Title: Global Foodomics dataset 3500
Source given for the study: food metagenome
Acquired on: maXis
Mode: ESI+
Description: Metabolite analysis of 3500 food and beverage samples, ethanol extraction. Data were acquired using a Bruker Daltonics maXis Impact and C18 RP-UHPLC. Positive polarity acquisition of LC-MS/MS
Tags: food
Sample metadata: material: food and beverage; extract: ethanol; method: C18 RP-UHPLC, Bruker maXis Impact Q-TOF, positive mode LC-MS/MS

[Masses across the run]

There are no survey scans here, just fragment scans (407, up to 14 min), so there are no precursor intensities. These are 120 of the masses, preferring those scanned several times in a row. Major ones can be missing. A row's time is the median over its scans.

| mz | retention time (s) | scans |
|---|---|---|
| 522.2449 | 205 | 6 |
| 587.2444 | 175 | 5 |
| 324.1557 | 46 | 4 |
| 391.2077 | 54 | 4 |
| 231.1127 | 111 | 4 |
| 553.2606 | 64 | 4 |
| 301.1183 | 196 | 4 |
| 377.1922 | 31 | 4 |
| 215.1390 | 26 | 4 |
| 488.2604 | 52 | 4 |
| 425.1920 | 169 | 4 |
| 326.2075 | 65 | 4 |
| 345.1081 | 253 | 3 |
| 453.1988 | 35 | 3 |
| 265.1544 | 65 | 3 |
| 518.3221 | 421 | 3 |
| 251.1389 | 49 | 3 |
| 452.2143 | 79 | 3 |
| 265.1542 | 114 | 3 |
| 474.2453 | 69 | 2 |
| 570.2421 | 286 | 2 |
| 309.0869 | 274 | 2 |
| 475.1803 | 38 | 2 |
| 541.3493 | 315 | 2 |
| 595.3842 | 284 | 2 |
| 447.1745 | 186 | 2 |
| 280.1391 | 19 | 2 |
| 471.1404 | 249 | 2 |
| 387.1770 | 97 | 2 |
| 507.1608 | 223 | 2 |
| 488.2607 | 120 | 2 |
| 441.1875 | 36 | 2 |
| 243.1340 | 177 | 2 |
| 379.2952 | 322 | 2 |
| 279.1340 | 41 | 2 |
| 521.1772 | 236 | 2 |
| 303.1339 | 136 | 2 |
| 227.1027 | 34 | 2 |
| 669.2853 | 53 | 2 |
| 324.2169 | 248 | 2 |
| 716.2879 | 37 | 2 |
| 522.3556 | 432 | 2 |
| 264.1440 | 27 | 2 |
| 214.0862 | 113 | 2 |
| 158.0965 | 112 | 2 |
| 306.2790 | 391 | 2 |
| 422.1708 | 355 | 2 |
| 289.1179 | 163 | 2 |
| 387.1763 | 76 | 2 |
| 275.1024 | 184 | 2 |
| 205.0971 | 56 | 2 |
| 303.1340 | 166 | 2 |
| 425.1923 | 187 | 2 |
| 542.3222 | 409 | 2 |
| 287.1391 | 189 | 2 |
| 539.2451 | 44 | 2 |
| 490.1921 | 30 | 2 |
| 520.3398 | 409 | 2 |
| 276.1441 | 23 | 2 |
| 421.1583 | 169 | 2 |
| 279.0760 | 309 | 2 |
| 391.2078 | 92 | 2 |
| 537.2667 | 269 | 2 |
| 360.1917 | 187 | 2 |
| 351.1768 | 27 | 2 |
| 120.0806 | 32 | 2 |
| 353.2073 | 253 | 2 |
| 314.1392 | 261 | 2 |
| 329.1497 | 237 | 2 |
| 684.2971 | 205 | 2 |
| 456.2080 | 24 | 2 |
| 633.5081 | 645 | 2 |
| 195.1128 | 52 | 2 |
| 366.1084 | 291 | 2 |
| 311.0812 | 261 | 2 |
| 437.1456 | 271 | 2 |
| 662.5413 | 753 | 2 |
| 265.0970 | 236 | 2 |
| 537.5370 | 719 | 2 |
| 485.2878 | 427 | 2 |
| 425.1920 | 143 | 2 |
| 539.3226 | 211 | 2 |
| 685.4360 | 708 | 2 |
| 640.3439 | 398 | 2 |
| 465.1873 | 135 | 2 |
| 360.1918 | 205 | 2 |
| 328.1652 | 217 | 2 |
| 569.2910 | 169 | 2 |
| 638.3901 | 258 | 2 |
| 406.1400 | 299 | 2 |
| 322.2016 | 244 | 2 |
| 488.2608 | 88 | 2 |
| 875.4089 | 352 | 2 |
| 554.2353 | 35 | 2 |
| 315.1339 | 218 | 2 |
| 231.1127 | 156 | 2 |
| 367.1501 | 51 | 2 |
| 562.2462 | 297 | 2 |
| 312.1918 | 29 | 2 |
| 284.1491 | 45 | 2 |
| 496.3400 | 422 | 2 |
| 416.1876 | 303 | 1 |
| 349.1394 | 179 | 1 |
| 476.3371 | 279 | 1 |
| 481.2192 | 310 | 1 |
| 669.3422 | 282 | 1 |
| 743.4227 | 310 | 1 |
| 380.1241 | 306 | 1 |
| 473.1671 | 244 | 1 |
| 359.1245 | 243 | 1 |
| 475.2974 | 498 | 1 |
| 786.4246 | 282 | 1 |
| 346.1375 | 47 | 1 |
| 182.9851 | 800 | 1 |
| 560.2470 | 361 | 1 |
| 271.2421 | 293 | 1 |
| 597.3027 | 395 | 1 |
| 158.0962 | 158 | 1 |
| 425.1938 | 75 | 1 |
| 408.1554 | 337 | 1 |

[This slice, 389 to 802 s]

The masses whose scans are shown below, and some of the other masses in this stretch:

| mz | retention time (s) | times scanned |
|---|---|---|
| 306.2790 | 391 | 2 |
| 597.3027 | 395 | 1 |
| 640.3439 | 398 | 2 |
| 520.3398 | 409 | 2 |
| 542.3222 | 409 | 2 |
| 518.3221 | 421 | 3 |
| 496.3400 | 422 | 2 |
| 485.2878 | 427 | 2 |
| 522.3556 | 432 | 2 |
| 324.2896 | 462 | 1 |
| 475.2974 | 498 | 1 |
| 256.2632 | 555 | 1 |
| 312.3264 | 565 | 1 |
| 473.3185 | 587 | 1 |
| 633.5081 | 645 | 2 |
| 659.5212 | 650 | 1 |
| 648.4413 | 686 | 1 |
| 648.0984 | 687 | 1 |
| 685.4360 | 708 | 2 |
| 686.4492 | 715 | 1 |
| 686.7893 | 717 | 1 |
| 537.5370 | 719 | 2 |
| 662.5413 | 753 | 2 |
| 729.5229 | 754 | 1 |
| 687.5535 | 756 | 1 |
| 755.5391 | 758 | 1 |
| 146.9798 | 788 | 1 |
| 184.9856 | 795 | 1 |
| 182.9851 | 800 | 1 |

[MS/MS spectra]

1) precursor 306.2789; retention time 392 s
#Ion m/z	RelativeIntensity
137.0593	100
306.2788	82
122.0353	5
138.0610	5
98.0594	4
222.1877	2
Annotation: The ion is C20H36NO+. A better scan would help confirm this. Some main peaks are unassigned, so the spectrum may be mixed.

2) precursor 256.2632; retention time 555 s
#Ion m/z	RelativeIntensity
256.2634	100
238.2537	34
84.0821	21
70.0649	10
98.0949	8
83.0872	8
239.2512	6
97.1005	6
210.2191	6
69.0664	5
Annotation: The ion is C16H34NO+. A better scan would help confirm this.

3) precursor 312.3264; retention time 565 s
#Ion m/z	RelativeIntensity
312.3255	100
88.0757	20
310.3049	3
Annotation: Likely formula C20H41NO ([M+H]+, ion C20H42NO+). Estimated probability 0.70.
Fragment ions: 88.0757 C4H10NO+; 312.3255 C20H42NO+ (precursor)

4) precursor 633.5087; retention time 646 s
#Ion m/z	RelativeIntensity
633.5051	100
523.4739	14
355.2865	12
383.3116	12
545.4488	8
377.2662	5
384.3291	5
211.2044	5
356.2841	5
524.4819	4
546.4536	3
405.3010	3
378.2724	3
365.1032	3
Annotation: Tentative composition C37H70NaO6+. A better scan would help confirm this.

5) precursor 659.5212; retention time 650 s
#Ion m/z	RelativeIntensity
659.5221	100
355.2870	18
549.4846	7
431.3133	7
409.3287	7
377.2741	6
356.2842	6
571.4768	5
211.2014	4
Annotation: The ion is C39H72NaO6+. A better scan would help confirm this.

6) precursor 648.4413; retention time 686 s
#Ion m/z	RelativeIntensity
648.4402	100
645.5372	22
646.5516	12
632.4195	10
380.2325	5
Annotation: Tentative composition C39H63NNaO3S+. A better scan would help confirm this.

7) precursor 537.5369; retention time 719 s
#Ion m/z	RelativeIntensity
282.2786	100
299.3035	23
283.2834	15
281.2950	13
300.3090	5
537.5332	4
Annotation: Tentatively N-[2-(hexadecanoylamino)ethyl]hexadecanamide, CCCCCCCCCCCCCCCC(=O)NCCNC(=O)CCCCCCCCCCCCCCC or a related isomer (C34H68N2O2, [M+H]+). Estimated probability 0.68. Likely class: Fatty Acyls.
Fragment ions: 281.2950 C18H37N2+; 282.2786 C18H36NO+; 537.5332 C34H69N2O2+ (precursor)

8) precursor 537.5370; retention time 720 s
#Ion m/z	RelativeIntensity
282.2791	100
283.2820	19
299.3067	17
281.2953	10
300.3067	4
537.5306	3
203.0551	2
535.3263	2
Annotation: Tentatively N-[2-(hexadecanoylamino)ethyl]hexadecanamide, CCCCCCCCCCCCCCCC(=O)NCCNC(=O)CCCCCCCCCCCCCCC or a related isomer (C34H68N2O2, [M+H]+). Estimated probability 0.68. Likely class: Fatty Acyls.
Fragment ions: 281.2953 C18H37N2+; 282.2791 C18H36NO+; 537.5306 C34H69N2O2+ (precursor)

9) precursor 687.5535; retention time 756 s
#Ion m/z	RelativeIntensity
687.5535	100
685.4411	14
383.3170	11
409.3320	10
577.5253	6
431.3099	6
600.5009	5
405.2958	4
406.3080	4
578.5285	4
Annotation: The ion is C41H76NaO6+.

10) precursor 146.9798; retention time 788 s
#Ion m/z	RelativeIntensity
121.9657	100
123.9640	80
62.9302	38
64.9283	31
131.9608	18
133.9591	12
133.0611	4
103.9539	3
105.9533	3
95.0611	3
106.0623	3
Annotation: Reads as inorganic or metal-containing ion. Estimated probability 0.80.

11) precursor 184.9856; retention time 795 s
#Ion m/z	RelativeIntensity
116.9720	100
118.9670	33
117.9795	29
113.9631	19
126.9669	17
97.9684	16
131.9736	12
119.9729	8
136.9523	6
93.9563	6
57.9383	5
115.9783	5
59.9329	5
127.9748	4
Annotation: Reads as inorganic or metal-containing ion. Estimated probability 0.80.

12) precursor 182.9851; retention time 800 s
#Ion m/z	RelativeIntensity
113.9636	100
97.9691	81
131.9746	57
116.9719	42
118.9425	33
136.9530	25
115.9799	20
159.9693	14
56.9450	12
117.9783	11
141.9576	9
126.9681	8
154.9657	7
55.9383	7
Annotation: Reads as inorganic or metal-containing ion. Estimated probability 0.80.

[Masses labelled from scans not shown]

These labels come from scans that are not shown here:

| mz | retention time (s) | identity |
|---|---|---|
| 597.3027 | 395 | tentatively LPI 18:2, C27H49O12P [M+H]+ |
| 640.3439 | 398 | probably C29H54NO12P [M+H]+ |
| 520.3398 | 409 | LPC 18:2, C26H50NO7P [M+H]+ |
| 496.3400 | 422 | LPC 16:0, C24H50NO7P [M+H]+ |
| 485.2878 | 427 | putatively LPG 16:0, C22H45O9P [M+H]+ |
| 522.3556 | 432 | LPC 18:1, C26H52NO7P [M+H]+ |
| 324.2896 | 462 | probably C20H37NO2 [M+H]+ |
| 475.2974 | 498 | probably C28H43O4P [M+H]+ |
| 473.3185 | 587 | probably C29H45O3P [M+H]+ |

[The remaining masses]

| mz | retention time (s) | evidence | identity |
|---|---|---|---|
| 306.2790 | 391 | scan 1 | probably C20H36NO+ (the spectrum may be mixed) |
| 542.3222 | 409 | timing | probably [M+Na]+ of the molecule that gives 520.3398 (LPC 18:2) |
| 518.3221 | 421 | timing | probably [M+Na]+ of the molecule that gives 496.3400 (LPC 16:0) |
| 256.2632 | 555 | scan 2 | probably C16H34NO+ |
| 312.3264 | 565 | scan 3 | probably C20H41NO [M+H]+ |
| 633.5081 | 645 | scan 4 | tentatively C37H70NaO6+ |
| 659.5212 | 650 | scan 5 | probably C39H72NaO6+ |
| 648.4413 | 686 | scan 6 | tentatively C39H63NNaO3S+ |
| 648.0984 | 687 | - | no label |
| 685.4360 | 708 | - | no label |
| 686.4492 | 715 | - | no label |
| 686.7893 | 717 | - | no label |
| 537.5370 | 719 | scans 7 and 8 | tentatively N-[2-(hexadecanoylamino)ethyl]hexadecanamide or an isomer, C34H68N2O2 [M+H]+, usually a lab contaminant |
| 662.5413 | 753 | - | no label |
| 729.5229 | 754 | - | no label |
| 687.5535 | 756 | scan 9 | probably C41H76NaO6+ |
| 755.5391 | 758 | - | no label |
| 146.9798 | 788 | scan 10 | probably an inorganic or metal-containing ion |
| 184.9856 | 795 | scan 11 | probably an inorganic or metal-containing ion |
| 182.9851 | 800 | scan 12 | probably an inorganic or metal-containing ion |

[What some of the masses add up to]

- At 409 s, 2 masses probably come from one molecule, LPC 18:2 (C26H50NO7P): 520.3398 [M+H]+ and 542.3222 [M+Na]+.
- At 422 s, 2 masses probably come from one molecule, LPC 16:0 (C24H50NO7P): 496.3400 [M+H]+ and 518.3221 [M+Na]+.